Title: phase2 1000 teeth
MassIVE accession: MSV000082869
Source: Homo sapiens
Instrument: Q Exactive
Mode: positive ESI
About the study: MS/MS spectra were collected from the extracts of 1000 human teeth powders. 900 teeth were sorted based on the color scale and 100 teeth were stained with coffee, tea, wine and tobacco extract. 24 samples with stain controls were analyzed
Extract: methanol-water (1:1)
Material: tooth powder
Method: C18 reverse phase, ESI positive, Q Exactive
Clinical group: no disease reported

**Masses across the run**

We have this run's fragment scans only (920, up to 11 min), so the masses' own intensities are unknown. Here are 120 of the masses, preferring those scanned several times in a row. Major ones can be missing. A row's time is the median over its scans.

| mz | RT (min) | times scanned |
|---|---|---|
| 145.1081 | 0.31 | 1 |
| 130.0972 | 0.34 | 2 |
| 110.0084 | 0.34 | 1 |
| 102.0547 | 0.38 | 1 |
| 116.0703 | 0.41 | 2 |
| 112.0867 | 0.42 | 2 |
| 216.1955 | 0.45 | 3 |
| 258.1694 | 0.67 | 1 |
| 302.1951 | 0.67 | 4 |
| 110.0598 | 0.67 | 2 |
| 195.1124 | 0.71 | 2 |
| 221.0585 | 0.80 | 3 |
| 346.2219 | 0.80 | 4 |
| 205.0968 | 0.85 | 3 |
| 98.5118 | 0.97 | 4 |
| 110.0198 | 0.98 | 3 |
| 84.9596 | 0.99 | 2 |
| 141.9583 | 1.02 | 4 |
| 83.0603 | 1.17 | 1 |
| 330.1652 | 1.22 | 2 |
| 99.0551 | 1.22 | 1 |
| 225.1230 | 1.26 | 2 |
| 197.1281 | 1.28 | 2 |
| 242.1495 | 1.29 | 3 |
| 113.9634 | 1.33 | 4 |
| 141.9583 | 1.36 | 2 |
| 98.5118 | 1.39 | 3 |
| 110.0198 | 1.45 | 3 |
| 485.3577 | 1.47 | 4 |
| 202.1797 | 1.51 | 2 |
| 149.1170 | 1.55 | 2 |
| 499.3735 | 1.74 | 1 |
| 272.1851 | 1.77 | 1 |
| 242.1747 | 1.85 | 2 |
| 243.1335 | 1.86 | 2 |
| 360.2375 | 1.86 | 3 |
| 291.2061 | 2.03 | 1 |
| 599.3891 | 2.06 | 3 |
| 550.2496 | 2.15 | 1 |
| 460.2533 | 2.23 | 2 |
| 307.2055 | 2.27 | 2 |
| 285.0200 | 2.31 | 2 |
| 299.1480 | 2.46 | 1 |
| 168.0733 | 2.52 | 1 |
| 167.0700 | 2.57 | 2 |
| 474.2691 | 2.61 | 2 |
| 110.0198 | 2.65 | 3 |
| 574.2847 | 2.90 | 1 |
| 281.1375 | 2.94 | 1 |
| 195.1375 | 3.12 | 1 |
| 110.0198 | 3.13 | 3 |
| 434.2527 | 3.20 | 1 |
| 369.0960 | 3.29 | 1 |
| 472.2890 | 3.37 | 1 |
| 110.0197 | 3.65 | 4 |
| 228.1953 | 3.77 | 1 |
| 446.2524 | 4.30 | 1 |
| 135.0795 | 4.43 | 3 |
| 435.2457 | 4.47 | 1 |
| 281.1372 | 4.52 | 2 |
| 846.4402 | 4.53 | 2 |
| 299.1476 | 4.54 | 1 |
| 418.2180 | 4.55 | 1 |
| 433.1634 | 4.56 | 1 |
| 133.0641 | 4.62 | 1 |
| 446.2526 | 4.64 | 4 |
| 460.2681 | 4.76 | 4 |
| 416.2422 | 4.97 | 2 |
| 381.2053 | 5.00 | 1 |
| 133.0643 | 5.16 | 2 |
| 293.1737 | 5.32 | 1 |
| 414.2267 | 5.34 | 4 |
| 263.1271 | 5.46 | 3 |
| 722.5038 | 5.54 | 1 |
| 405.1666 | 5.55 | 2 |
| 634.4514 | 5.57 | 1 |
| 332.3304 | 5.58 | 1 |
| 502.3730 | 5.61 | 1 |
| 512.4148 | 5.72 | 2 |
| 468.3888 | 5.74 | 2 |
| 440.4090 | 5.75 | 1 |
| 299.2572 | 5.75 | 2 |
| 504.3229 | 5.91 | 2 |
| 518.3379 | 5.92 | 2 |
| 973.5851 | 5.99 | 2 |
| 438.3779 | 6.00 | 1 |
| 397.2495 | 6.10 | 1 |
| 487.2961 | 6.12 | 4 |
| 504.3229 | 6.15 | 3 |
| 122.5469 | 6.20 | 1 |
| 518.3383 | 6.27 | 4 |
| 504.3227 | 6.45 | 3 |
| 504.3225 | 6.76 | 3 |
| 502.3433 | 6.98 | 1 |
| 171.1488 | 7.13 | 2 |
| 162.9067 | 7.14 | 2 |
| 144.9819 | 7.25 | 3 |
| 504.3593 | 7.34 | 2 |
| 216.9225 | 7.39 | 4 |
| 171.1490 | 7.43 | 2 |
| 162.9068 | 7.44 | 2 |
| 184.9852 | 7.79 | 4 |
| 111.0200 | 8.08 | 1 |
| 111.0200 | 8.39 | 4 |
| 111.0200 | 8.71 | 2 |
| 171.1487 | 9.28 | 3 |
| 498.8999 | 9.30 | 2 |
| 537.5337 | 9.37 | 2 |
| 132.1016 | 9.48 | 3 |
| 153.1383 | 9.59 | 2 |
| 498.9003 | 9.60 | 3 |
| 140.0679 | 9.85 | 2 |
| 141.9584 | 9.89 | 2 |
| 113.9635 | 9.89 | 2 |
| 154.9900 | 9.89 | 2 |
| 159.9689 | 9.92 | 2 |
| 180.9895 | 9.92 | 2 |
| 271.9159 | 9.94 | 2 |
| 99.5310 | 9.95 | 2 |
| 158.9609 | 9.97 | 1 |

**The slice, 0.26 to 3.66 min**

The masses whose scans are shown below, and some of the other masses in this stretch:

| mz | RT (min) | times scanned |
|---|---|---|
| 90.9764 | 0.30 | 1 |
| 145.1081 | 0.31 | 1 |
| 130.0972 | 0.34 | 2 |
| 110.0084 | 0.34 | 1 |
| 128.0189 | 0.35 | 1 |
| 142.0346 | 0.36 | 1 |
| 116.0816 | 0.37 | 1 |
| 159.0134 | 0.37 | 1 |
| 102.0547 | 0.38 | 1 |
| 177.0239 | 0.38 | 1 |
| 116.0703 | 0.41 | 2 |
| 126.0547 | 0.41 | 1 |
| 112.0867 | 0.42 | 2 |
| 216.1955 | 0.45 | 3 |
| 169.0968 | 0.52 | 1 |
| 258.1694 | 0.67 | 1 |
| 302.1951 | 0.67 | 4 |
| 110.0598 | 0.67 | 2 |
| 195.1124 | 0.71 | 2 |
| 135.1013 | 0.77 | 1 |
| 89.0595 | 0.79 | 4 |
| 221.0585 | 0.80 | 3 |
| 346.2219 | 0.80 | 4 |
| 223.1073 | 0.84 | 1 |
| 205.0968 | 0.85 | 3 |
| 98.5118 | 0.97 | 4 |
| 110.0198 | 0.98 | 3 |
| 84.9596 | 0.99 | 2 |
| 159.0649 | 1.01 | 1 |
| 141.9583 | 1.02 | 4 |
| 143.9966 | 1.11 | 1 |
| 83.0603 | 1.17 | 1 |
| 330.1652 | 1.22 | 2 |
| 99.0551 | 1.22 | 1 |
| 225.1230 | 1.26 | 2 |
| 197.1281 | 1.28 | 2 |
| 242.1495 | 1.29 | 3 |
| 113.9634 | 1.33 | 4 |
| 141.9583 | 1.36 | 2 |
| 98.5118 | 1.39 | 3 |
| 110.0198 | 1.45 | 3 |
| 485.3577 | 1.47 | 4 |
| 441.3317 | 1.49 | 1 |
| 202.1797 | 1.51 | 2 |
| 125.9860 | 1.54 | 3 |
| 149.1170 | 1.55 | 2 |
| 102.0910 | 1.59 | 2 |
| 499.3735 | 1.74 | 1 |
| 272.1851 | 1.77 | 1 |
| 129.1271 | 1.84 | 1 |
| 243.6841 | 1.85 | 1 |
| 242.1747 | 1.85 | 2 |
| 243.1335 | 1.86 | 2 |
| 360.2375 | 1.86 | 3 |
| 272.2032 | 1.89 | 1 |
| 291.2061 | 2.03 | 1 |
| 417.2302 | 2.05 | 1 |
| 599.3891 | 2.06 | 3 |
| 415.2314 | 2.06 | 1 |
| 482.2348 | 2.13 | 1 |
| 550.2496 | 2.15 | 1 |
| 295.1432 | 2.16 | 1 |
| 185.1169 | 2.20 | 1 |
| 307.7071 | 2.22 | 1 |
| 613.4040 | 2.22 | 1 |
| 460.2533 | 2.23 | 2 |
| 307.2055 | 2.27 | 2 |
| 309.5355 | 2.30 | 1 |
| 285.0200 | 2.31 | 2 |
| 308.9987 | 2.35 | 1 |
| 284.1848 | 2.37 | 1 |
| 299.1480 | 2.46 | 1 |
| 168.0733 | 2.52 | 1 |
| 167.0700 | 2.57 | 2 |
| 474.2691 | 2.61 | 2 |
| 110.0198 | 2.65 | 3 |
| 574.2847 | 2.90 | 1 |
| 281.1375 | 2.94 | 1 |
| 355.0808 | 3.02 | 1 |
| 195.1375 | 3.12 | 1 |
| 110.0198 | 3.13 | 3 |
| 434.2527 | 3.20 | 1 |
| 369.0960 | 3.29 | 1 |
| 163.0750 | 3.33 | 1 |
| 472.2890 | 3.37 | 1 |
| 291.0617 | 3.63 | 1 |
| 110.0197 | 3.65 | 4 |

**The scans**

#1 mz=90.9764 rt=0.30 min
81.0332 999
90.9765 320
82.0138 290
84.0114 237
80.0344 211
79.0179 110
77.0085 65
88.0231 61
Unknown.

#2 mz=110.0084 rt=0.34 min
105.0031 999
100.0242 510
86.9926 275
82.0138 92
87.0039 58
Probably not a sample metabolite as such: magnesium adduct ion, MgC3H4NO2+.

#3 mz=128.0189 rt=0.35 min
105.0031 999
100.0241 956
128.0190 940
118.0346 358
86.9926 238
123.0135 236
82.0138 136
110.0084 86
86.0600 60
Probably not a sample metabolite as such: magnesium adduct ion, MgC3H6NO3+.

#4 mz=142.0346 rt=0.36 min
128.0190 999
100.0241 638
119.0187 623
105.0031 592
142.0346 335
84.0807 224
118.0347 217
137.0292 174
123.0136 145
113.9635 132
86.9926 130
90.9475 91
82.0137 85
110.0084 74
Probably not a sample metabolite as such: magnesium adduct ion, MgC4H8NO3+.

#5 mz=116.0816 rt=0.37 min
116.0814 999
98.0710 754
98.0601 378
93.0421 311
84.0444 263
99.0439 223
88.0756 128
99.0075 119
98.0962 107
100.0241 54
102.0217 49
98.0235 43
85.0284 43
Ion C4H10N3O+, likely [M+H]+ of C4H9N3O; structure open.

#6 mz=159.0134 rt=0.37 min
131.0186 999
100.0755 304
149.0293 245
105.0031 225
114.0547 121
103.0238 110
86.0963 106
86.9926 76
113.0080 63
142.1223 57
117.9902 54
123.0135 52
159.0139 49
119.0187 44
Losses from the precursor: CO to 131.0186.

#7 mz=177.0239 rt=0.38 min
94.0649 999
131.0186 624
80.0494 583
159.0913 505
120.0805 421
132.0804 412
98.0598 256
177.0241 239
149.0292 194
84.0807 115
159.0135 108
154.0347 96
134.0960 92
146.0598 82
Losses from the precursor: H2O to 159.0135, CO to 149.0292, CH2O2 to 131.0186.

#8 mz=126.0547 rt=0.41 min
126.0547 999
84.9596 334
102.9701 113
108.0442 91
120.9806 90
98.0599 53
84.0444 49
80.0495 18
Ion C6H8NO2+, likely [M+H]+ of C6H7NO2; structure open.

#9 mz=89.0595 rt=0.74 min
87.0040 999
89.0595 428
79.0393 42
Tentative composition C4H9O2+. Possibly formed in the source.

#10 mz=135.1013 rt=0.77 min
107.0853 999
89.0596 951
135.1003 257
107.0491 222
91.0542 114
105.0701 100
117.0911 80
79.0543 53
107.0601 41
Losses from the precursor: C2H6O to 89.0596. Small ions: 117.0911 C6H13O2+, 89.0596 C4H9O2+.

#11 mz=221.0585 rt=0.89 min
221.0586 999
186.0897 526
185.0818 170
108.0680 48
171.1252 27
Ion C10H10ClN4+, likely [M+H]+ of C10H9ClN4; structure open.
Ranked candidates for C10H9ClN4 [M+H]+: 4-N-(6-chloropyridazin-3-yl)benzene-1,4-diamine, Nc1ccc(Nc2ccc(Cl)nn2)cc1: 0.22; Nc1ccc(Nc2nccc(Cl)n2)cc1 (in silico): 0.03; something else: 0.75
Peaks: 221.0586: precursor; 186.0897: C10H10N4+•; 185.0818: C10H9N4+

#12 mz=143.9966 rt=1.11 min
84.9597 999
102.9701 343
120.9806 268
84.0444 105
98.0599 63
Probably not a sample metabolite as such: calcium adduct ion, CaC3H6NO3+.

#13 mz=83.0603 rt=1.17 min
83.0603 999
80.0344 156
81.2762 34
Tentative composition C4H7N2+. Possibly formed in the source.

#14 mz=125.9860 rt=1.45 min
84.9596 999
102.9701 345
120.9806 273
Probably not a sample metabolite as such: calcium adduct ion, CaC3H4NO2+.

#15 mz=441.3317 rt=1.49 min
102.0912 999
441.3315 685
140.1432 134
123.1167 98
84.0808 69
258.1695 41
Ion C24H45N2O5+, likely [M+H]+ of C24H44N2O5; structure open.
Ranked candidates for C24H44N2O5 [M+H]+: CC1(C)CC(OC(=O)CCC(=O)OC2CC(C)(C)N(CCO)C(C)(C)C2)CC(C)(C)N1 (in silico): 0.16; something else: 0.84
Peaks: 441.3315: precursor; 258.1695: C13H24NO4+; 140.1432: C9H18N+; 123.1167: C9H15+; 102.0912: C5H12NO+; 84.0808: C5H10N+

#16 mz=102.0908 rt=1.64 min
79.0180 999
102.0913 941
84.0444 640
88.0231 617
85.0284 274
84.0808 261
The ion is C5H12NO+. Possibly formed in the source. Some main peaks are unassigned, so the spectrum may be mixed.

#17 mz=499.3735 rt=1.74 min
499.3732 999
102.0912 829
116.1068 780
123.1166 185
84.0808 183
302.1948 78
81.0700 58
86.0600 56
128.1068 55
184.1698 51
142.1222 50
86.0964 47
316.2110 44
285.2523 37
Tentative composition C27H51N2O6+.
Peaks: 499.3732: precursor; 316.2110: C16H30NO5+; 302.1948: C15H28NO5+; 285.2523: C16H33N2O2+; 184.1698: C11H22NO+; 142.1222: C8H16NO+; 128.1068: C7H14NO+; 123.1166: C9H15+; 116.1068: C6H14NO+; 102.0912: C5H12NO+; 86.0964: C5H12N+; 86.0600: C4H8NO+; 84.0808: C5H10N+; 81.0700: C6H9+

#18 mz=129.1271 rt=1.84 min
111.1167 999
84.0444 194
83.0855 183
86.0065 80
Ion C8H17O+, likely [M+H]+ of C8H16O; structure open.
Peaks: 111.1167: C8H15+; 83.0855: C6H11+

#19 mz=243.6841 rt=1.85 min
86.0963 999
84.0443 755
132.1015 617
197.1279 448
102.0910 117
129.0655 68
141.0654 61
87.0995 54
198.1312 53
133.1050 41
No annotation.

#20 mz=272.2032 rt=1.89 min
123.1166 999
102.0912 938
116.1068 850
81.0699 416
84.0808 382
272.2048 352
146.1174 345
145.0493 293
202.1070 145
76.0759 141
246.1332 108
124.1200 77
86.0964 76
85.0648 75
Small ions: 123.1166 C9H15+, 116.1068 C6H14NO+, 102.0912 C5H12NO+, 86.0964 C5H12N+, 85.0648 C5H9O+, 84.0808 C5H10N+, 81.0699 C6H9+, 76.0759 C3H10NO+. Formula candidates: C15H30NOS+ 0.37.

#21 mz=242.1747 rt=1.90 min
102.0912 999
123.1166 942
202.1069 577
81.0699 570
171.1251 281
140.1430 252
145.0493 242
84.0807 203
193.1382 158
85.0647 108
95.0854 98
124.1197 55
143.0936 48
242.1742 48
Tentative composition C13H24NO3+. Another ion of the same compound would help confirm this.
Peaks: 242.1742: precursor; 123.1166: C9H15+; 95.0854: C7H11+; 85.0647: C5H9O+; 81.0699: C6H9+

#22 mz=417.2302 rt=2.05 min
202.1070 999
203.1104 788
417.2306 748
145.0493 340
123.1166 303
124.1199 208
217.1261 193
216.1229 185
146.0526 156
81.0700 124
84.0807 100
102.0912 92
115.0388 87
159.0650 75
Ion C20H34NO8+, likely [M+H]+ of C20H33NO8; structure open. What was isolated is the M+1 isotope of that ion.

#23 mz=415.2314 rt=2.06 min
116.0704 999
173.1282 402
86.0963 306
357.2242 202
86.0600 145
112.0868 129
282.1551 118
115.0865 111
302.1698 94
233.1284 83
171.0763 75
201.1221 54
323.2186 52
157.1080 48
Small ions: 173.1282 C8H17N2O2+, 171.0763 C7H11N2O3+, 116.0704 C5H10NO2+, 115.0865 C5H11N2O+, 112.0868 C5H10N3+, 86.0963 C5H12N+, 86.0600 C4H8NO+.

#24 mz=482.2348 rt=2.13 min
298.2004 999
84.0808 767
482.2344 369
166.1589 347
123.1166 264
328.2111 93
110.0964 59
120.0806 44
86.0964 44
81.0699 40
Ion C22H37NNaO9+, likely [M+Na]+ of C22H37NO9; structure open. Another ion of the same compound would help confirm this.
Peaks: 482.2344: precursor; 328.2111: C17H30NO5+; 298.2004: C16H28NO4+; 166.1589: C11H20N+; 123.1166: C9H15+; 120.0806: C8H10N+; 110.0964: C7H12N+; 86.0964: C5H12N+; 84.0808: C5H10N+; 81.0699: C6H9+

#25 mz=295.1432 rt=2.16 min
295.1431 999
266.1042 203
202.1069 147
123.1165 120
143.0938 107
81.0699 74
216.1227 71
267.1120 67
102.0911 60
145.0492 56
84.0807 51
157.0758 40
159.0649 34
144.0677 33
Ion C18H19N2O2+, likely [M+H]+ of C18H18N2O2; structure open.
Peaks: 295.1431: precursor; 267.1120: C16H15N2O2+; 266.1042: C16H14N2O2+•; 157.0758: C10H9N2+; 144.0677: C9H8N2+•; 102.0911: C5H12NO+; 84.0807: C5H10N+; 81.0699: C6H9+

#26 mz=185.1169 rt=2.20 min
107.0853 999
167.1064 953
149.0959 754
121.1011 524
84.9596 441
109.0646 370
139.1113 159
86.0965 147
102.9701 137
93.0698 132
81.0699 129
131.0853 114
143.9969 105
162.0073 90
Losses from the precursor: H2O to 167.1064, 2 H2O to 149.0959, CH2O2 to 139.1113, CH2O2 + H2O to 121.1011. Small ions: 121.1011 C9H13+, 109.0646 C7H9O+, 107.0853 C8H11+, 93.0698 C7H9+, 81.0699 C6H9+.

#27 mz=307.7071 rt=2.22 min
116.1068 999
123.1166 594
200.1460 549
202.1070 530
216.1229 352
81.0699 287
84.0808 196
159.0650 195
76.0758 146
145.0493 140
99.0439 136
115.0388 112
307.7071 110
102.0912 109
Small ions: 102.0912 C5H12NO+, 99.0439 C5H7O2+, 84.0808 C5H10N+, 81.0699 C6H9+, 76.0758 C3H10NO+.

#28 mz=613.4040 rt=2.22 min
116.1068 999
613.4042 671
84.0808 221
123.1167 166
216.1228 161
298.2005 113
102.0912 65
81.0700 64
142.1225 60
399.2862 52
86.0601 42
Ion C32H57N2O9+, likely [M+H]+ of C32H56N2O9; structure open.
Peaks: 613.4042: precursor; 399.2862: C21H39N2O5+; 298.2005: C16H28NO4+; 216.1228: C10H18NO4+; 142.1225: C8H16NO+; 123.1167: C9H15+; 116.1068: C6H14NO+; 102.0912: C5H12NO+; 86.0601: C4H8NO+; 84.0808: C5H10N+; 81.0700: C6H9+

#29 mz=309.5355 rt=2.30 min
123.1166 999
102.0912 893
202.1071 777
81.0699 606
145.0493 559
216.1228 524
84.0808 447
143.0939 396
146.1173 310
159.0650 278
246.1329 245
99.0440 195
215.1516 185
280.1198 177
Small ions: 102.0912 C5H12NO+, 99.0440 C5H7O2+, 84.0808 C5H10N+, 81.0699 C6H9+.

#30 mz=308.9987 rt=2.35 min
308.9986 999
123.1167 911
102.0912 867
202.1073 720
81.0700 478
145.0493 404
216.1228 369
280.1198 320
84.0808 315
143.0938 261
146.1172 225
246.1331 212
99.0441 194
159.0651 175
Small ions: 102.0912 C5H12NO+, 99.0441 C5H7O2+, 84.0808 C5H10N+, 81.0700 C6H9+.

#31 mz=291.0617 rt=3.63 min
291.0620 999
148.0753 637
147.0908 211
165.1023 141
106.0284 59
Formula candidates: C14H15N2OS2+ 0.58. Top candidate: [M+H]+ of C14H14N2OS2. Assuming C14H15N2OS2+: fragment formulas: 148.0753 C9H10NO+, 147.0908 C9H11N2+, 106.0284 C6H4NO+.

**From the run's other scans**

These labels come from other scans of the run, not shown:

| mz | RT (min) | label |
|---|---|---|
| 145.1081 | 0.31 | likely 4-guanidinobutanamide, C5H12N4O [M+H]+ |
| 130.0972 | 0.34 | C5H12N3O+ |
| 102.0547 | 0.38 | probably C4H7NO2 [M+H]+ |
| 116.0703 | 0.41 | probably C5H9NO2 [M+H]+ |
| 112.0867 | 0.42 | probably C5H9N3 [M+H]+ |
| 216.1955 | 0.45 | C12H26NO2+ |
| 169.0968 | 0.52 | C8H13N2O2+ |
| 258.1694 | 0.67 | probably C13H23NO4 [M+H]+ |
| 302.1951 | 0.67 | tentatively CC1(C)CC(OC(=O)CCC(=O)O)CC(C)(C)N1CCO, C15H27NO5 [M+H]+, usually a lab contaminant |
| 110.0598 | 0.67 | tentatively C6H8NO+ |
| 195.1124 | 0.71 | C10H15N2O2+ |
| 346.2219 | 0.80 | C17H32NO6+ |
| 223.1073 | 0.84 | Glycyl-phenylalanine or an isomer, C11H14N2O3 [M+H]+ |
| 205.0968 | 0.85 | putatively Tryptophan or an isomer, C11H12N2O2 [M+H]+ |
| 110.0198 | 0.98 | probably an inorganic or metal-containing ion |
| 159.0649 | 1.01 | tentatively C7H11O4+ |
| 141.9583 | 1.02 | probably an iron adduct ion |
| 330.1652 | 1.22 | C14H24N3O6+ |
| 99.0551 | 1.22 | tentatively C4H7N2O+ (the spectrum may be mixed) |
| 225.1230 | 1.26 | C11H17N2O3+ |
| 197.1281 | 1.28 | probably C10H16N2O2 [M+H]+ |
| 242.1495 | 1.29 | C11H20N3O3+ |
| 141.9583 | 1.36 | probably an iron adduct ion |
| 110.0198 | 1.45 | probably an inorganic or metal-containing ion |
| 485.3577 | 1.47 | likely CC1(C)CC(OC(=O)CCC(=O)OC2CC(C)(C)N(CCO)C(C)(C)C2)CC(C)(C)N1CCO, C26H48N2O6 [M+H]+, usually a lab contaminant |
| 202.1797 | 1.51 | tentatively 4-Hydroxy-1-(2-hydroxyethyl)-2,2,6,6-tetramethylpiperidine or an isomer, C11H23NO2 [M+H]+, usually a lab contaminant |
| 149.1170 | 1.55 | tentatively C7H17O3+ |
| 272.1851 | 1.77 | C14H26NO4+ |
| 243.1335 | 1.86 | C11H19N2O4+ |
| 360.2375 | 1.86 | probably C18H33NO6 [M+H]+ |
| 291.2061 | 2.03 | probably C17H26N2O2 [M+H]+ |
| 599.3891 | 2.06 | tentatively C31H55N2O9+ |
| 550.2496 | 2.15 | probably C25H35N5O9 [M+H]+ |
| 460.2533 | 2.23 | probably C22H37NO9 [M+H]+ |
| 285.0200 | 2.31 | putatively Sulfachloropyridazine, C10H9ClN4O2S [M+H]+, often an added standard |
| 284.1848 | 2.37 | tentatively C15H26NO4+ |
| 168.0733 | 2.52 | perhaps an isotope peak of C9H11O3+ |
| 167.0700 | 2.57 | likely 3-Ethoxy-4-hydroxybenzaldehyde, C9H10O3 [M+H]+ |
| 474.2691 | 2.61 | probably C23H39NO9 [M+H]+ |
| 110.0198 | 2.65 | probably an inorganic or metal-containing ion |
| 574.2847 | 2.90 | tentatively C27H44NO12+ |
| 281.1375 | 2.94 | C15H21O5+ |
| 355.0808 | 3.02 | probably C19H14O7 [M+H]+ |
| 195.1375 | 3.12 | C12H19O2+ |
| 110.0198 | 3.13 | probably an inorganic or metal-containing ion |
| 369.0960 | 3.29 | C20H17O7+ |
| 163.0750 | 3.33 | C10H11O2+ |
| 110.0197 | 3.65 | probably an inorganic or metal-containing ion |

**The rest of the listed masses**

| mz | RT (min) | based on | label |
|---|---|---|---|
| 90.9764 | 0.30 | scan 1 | not assigned |
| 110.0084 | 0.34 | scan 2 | probably a magnesium adduct ion |
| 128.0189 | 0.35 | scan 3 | probably a magnesium adduct ion |
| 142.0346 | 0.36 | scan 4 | probably a magnesium adduct ion |
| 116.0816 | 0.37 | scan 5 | probably C4H9N3O [M+H]+ |
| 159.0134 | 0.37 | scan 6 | not assigned |
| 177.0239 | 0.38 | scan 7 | not assigned |
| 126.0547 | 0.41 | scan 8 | probably C6H7NO2 [M+H]+ |
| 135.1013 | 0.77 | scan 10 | not assigned |
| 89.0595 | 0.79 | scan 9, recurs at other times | tentatively C4H9O2+ (perhaps background, or a peak's tail) |
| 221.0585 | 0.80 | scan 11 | probably C10H9ClN4 [M+H]+ |
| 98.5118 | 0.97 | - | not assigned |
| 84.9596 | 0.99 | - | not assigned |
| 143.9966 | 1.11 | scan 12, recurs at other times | probably a calcium adduct ion (perhaps background, or a peak's tail) |
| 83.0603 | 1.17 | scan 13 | tentatively C4H7N2+ |
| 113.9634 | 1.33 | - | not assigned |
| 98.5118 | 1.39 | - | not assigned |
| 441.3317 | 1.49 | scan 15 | probably C24H44N2O5 [M+H]+ |
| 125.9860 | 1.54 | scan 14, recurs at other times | probably a calcium adduct ion (perhaps background, or a peak's tail) |
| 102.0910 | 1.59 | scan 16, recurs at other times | probably C5H12NO+ (the spectrum may be mixed) (perhaps background, or a peak's tail) |
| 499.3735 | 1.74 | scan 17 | tentatively C27H51N2O6+ |
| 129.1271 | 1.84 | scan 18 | probably C8H16O [M+H]+ |
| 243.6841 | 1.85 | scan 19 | not assigned |
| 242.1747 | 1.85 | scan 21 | tentatively C13H24NO3+ |
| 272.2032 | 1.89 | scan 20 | not assigned |
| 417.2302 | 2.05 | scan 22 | perhaps an isotope peak of C20H34NO8+ |
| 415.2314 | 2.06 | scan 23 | not assigned |
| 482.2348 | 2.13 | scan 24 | probably C22H37NO9 [M+Na]+ |
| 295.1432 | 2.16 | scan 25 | probably C18H18N2O2 [M+H]+ |
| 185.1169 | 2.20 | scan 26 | not assigned |
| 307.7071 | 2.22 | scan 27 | not assigned |
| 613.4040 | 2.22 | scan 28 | probably C32H56N2O9 [M+H]+ |
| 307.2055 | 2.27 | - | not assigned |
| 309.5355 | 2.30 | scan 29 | not assigned |
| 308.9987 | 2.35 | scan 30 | not assigned |
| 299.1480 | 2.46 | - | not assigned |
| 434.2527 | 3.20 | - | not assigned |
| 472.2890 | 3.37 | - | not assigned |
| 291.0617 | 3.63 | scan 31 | not assigned |